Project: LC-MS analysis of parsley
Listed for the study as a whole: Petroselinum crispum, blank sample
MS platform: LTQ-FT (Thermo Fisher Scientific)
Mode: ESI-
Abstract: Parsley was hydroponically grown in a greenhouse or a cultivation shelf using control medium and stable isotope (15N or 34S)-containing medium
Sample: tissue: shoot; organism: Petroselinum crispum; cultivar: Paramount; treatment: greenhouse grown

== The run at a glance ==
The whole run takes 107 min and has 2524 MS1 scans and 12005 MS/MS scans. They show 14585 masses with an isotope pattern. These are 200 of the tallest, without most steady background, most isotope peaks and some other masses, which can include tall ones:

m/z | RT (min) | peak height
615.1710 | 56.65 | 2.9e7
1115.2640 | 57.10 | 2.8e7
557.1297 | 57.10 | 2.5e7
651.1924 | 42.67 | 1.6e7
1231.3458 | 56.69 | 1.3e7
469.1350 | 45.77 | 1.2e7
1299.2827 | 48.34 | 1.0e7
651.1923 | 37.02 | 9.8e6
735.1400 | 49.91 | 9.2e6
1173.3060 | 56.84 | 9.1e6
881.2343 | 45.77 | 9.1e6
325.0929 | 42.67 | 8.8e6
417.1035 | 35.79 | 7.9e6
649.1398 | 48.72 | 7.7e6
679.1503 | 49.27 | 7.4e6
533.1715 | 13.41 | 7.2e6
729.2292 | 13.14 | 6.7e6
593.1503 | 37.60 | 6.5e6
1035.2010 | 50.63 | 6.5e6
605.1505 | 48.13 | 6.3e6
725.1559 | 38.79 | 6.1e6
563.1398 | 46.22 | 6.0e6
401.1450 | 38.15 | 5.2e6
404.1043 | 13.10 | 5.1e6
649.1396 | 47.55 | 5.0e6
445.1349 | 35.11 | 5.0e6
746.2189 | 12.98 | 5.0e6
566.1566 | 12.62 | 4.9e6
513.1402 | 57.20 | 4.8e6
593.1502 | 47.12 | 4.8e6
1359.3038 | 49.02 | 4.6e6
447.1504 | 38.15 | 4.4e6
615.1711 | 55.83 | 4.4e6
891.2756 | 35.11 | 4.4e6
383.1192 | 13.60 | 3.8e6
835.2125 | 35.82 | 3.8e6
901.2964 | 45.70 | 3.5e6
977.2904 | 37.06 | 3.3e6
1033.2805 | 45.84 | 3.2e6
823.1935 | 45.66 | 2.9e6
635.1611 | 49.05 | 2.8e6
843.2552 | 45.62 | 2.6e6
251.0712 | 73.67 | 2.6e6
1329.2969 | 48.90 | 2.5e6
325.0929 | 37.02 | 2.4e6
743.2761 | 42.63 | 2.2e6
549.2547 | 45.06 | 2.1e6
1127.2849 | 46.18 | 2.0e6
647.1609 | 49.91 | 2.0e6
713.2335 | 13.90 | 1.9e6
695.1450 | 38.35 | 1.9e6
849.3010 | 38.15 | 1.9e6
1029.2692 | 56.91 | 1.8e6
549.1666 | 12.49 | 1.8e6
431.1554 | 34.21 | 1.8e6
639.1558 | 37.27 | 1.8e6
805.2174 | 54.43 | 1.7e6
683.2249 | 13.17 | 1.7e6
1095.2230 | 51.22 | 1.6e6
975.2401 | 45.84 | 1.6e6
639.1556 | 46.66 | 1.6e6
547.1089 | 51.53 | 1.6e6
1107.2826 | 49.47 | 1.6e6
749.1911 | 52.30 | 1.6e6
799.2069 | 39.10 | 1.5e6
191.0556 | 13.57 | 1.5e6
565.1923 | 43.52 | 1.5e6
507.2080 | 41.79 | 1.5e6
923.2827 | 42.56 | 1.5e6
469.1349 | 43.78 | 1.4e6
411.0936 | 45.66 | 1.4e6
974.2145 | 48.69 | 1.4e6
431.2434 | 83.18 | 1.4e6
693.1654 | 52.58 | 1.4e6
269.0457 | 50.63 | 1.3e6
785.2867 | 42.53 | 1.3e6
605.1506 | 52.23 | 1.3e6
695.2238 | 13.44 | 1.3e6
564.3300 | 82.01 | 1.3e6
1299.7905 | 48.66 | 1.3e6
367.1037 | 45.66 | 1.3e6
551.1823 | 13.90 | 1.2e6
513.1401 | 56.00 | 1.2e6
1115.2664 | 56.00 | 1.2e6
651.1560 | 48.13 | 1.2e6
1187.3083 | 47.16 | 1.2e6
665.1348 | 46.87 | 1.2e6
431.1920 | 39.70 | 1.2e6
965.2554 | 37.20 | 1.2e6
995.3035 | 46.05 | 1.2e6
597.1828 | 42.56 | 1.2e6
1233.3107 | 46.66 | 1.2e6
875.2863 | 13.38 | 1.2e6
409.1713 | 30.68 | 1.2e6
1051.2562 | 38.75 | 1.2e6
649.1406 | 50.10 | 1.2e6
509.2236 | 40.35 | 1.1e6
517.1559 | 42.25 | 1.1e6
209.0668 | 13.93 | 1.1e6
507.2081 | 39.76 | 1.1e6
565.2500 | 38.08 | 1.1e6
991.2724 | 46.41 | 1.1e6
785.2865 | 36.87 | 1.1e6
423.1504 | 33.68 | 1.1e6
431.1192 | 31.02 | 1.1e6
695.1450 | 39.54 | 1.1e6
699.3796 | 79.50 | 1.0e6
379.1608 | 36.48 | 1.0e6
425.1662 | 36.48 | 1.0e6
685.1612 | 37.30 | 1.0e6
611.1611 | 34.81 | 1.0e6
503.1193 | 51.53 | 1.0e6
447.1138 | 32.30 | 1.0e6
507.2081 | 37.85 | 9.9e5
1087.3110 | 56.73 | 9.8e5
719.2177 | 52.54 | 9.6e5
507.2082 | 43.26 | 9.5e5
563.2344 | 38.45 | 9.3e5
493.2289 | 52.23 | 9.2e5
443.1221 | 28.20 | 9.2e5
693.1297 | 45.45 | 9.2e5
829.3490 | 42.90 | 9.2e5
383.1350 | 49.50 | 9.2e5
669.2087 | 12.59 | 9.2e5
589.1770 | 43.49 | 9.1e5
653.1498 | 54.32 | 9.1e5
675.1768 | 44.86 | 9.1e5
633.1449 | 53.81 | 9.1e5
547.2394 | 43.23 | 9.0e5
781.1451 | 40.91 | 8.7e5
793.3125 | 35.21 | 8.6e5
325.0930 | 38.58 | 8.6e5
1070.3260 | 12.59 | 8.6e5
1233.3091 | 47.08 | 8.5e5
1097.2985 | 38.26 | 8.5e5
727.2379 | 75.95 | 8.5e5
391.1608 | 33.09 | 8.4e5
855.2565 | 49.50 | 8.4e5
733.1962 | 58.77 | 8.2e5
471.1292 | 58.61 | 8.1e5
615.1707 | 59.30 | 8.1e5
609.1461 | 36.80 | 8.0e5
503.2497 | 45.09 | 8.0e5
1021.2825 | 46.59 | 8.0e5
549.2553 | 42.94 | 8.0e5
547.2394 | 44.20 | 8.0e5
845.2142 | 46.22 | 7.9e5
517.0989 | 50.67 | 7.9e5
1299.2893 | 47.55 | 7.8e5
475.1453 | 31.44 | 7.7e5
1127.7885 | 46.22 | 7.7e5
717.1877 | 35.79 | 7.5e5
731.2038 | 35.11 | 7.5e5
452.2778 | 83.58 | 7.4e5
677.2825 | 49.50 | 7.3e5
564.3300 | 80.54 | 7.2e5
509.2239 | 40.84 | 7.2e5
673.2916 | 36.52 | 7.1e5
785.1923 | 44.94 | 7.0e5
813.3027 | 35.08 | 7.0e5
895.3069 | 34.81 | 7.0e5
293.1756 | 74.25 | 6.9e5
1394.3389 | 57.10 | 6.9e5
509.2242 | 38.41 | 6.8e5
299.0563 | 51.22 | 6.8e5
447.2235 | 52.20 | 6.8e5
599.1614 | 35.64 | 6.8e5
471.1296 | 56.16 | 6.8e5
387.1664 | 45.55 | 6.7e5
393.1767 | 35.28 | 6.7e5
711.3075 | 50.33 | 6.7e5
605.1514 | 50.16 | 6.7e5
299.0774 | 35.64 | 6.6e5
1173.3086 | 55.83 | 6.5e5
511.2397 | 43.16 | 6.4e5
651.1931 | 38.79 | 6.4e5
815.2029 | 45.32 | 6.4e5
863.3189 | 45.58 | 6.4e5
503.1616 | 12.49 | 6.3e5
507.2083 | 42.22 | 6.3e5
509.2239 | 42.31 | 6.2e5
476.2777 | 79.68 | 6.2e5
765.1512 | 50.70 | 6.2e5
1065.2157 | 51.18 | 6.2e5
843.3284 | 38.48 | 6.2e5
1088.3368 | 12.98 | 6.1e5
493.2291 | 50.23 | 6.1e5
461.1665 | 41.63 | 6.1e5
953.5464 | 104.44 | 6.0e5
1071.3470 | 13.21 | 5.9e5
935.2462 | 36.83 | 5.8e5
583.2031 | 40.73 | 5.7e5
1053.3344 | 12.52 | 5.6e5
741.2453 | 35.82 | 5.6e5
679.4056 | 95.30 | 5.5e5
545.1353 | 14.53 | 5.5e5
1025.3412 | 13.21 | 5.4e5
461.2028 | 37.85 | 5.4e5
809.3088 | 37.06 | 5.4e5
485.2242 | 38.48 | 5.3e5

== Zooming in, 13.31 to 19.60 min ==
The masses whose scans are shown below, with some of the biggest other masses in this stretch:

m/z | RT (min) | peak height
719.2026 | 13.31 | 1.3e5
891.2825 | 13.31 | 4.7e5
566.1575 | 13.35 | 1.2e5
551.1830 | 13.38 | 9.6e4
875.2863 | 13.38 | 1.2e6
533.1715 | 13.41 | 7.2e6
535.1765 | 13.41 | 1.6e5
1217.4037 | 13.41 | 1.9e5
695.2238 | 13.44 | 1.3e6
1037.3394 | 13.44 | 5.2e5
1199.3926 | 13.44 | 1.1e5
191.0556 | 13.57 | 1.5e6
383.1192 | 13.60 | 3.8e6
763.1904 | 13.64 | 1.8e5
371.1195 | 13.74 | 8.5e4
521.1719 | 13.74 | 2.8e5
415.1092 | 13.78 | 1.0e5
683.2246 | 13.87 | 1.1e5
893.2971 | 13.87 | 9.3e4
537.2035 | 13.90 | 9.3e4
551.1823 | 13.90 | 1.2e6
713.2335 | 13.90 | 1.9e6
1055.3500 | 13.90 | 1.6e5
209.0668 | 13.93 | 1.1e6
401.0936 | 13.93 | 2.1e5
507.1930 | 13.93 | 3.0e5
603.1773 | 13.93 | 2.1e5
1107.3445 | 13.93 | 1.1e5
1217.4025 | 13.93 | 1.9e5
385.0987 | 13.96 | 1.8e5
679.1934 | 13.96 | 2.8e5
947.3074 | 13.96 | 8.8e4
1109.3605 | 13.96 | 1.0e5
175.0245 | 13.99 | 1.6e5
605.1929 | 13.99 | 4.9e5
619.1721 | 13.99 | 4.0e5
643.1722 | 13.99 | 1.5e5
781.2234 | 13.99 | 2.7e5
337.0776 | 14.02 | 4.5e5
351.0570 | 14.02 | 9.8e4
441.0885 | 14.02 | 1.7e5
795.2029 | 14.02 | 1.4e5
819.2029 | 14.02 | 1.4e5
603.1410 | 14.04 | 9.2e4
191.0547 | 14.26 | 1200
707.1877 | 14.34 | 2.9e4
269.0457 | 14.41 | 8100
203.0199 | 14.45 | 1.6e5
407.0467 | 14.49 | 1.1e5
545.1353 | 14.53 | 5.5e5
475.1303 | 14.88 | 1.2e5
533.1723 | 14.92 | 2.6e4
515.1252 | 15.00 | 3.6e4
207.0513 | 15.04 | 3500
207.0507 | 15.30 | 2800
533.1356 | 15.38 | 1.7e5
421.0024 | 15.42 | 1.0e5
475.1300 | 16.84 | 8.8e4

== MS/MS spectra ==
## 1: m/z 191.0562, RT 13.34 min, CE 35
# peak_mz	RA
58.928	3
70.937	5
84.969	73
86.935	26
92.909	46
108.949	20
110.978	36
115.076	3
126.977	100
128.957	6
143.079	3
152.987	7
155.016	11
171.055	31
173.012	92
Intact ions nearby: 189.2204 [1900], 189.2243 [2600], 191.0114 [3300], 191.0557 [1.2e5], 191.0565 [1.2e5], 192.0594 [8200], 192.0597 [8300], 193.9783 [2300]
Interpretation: Ion formula probably C7H11O6-. A better scan would help confirm this. Much of the strong signal is not assigned to this ion. The spectrum may be mixed.

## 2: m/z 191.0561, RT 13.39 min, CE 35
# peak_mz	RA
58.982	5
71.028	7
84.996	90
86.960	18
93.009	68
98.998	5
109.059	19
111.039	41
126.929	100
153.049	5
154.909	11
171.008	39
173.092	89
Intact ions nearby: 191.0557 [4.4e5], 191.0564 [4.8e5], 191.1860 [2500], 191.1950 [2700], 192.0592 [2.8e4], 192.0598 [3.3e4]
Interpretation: Ion formula probably C7H11O6-. Much of the strong signal is not assigned to this ion. The spectrum may be mixed.

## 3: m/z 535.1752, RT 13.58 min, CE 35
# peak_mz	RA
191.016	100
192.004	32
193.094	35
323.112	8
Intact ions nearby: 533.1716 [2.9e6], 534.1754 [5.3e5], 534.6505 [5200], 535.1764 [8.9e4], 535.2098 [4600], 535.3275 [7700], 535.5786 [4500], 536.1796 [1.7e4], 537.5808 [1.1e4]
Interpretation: Ranked ion formulas (unconfirmed): C25H31N2O9S-, score 0.19.

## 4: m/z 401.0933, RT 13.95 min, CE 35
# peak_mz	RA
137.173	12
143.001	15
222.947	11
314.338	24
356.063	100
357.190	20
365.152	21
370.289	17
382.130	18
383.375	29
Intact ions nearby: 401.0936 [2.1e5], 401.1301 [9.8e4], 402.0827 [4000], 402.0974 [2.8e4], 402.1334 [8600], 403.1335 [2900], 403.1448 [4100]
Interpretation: Ranked ion formulas (unconfirmed): C20H19Cl2N4O-, score 0.11.

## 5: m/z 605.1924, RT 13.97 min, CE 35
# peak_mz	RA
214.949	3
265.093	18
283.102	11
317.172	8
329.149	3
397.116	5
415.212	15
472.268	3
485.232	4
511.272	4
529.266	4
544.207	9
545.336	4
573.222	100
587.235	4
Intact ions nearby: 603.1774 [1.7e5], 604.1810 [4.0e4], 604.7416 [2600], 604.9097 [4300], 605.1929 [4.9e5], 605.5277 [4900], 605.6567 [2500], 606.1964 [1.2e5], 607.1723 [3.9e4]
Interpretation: Ranked ion formulas (unconfirmed): C27H33N4O10S-, score 0.16.

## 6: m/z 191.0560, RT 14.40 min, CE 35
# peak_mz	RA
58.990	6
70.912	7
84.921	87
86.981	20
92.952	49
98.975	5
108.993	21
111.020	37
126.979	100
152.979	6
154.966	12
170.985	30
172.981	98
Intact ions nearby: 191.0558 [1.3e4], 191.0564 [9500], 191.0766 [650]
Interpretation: The ion is C7H11O6-. A better scan would help confirm this. Much of the strong signal is not assigned to this ion.

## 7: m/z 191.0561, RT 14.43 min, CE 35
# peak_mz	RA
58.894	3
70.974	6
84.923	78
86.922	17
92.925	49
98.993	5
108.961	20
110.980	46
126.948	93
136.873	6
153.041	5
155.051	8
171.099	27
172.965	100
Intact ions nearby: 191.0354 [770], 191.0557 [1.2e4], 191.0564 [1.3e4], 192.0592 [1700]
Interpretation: Ion formula probably C7H11O6-. A better scan would help confirm this. Much of the strong signal is not assigned to this ion.

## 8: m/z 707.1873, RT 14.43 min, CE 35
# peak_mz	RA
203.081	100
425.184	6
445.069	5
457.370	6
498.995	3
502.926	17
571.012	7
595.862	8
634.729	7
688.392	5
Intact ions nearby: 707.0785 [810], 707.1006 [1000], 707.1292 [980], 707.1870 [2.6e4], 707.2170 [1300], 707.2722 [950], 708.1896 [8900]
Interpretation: Ranked ion formulas (unconfirmed): C38H31N2O12-, score 0.32.

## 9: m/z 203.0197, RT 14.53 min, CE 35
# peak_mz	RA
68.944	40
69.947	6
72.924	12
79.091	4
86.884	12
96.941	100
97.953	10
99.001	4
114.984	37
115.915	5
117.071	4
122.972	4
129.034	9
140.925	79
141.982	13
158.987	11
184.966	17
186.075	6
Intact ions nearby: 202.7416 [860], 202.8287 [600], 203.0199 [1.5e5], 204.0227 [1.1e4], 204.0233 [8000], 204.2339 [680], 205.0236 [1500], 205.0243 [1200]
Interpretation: Likely inorganic or metal-containing ion. Estimated probability 0.65.

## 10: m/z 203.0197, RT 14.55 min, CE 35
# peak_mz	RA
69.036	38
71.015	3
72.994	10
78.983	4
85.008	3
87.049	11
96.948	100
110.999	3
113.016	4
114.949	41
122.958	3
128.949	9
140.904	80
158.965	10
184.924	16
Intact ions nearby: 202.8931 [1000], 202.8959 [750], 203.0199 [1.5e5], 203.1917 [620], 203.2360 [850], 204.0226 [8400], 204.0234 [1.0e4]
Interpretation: Likely inorganic or metal-containing ion. Estimated probability 0.65.

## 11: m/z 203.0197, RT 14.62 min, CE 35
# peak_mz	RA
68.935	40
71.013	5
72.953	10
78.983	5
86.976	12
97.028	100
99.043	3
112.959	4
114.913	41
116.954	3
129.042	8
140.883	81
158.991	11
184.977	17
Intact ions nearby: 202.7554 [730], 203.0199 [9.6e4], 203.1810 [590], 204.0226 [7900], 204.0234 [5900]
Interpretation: Likely inorganic or metal-containing ion. Estimated probability 0.65.

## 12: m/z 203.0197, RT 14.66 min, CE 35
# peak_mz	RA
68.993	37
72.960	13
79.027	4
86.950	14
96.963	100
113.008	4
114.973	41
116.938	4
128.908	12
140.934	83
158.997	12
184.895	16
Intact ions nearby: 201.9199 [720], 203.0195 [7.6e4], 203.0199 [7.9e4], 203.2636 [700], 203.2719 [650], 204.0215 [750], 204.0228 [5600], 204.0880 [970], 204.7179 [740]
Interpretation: Likely inorganic or metal-containing ion. Estimated probability 0.65. The spectrum may be mixed.

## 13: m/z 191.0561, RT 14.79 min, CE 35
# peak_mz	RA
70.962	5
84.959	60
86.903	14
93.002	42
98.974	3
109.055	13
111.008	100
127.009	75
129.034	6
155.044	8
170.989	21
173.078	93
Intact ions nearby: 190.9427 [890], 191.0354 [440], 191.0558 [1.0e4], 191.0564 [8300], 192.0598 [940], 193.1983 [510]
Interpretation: Ion formula probably C7H11O6-. Much of the strong signal is not assigned to this ion. The spectrum may be mixed.

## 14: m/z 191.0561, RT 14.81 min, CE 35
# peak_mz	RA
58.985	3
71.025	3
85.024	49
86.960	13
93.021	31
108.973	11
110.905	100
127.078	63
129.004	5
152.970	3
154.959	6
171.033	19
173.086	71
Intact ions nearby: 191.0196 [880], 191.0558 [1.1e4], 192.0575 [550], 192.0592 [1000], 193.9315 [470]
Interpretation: Ion formula probably C7H11O6-. Much of the strong signal is not assigned to this ion.

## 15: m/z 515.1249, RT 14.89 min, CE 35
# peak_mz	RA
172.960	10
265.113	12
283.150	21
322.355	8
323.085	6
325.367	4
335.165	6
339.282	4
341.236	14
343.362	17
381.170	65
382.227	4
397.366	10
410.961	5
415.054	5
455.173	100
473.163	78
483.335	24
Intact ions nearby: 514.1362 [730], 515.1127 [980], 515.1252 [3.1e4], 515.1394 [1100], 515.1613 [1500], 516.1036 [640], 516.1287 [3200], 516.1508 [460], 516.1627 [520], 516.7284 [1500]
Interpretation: Ion formula probably C18H27O17-. This ion alone may not settle the call. Much of the strong signal is not assigned to this ion.

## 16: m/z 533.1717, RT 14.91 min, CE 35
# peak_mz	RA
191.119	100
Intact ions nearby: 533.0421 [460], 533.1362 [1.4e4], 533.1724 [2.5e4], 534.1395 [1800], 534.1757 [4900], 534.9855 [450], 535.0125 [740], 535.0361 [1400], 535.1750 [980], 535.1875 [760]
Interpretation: Ranked ion formulas (unconfirmed): C32H25N2O6-, score 0.32.

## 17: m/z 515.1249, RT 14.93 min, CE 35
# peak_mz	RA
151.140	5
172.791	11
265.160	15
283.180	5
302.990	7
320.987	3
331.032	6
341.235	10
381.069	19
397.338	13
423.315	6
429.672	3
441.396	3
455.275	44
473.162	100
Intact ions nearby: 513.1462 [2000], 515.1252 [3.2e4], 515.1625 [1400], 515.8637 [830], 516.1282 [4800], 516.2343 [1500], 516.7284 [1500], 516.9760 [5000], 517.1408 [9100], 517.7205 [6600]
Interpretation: Ion formula probably C18H27O17-. This ion alone may not settle the call. Much of the strong signal is not assigned to this ion.

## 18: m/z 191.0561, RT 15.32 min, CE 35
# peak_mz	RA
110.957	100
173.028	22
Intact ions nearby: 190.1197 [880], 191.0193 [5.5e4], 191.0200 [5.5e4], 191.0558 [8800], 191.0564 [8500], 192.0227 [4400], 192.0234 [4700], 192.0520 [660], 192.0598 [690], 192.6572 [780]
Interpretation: Ion formula probably C7H11O6-. Much of the strong signal is not assigned to this ion. The spectrum may be mixed.

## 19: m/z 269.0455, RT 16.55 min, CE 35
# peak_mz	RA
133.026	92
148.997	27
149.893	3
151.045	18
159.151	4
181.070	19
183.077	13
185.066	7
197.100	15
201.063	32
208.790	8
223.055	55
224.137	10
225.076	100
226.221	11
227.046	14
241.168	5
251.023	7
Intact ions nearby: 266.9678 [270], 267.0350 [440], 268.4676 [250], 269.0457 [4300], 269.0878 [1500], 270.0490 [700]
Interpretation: Ion formula probably C15H9O5-. Much of the strong signal is not assigned to this ion.

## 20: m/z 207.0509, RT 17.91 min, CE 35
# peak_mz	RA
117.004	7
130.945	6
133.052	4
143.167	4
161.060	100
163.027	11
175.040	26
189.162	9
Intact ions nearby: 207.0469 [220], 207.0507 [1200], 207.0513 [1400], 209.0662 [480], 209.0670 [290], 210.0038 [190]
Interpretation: Ion formula probably C7H11O7-. A better scan would help confirm this. Much of the strong signal is not assigned to this ion.

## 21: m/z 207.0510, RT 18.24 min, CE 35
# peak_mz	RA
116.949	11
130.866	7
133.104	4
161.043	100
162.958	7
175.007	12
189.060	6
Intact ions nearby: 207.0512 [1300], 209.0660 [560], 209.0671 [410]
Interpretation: Ion formula probably C7H11O7-.

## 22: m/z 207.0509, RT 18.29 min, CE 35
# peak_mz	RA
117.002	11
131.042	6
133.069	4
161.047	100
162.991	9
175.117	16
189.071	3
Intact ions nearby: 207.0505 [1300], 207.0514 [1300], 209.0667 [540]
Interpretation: Ion formula probably C7H11O7-. A better scan would help confirm this.

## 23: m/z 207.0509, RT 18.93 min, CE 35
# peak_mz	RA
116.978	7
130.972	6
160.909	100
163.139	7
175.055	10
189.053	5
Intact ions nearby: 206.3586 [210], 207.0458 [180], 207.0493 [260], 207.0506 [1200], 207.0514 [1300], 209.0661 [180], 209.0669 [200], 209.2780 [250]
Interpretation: Ion formula probably C7H11O7-. This ion alone may not settle the call. Much of the strong signal is not assigned to this ion. The spectrum may be mixed.

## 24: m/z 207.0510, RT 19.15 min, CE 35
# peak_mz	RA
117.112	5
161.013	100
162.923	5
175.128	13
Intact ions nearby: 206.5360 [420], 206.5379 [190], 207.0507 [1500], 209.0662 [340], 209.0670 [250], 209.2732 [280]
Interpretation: Ion formula probably C7H11O7-. This ion alone may not settle the call. Much of the strong signal is not assigned to this ion.

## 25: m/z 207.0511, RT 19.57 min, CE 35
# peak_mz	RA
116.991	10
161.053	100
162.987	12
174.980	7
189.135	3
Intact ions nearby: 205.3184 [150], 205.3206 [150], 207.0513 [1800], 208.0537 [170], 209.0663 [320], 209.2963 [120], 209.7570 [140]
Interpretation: Ion formula probably C7H11O7-. A better scan would help confirm this. Much of the strong signal is not assigned to this ion.

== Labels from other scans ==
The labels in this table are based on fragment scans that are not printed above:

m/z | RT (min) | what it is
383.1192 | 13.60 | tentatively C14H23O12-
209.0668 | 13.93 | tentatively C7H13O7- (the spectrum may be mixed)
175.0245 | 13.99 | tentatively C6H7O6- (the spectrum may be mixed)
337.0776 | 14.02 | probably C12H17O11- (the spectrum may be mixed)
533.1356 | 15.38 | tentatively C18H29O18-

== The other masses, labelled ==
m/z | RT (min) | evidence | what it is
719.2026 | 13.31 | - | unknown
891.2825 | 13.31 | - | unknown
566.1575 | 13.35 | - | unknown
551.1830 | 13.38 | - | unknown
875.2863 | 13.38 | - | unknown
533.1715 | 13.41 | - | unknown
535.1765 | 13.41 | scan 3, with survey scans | probably an isotope peak of 533.1715
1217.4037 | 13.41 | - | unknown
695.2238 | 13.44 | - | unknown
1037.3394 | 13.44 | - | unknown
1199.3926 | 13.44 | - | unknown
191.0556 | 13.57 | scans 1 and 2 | tentatively C7H11O6- (the spectrum may be mixed)
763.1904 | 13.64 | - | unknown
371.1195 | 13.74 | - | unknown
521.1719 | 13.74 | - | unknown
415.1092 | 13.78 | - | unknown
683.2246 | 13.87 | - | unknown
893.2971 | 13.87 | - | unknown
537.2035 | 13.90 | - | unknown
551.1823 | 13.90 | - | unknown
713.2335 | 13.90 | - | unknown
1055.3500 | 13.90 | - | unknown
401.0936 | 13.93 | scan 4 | unknown
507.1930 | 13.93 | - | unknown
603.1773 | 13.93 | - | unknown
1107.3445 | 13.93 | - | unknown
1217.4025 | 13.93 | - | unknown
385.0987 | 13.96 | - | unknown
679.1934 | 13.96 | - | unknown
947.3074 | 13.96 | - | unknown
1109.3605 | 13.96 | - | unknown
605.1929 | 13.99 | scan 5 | unknown
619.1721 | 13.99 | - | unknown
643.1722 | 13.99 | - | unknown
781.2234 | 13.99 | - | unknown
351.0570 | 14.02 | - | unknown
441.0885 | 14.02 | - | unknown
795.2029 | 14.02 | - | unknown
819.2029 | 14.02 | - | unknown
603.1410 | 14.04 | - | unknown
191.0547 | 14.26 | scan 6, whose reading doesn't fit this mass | unknown
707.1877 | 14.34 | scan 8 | unknown
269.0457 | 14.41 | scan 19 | tentatively C15H9O5- (the spectrum may be mixed)
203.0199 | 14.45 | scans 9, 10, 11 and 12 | probably an inorganic or metal-containing ion
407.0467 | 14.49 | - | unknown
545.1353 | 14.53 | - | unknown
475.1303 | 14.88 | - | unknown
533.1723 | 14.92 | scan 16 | unknown
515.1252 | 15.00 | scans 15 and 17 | tentatively C18H27O17- (the spectrum may be mixed)
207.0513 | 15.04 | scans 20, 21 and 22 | tentatively C7H11O7- (the spectrum may be mixed)
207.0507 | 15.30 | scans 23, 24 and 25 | tentatively C7H11O7- (the spectrum may be mixed)
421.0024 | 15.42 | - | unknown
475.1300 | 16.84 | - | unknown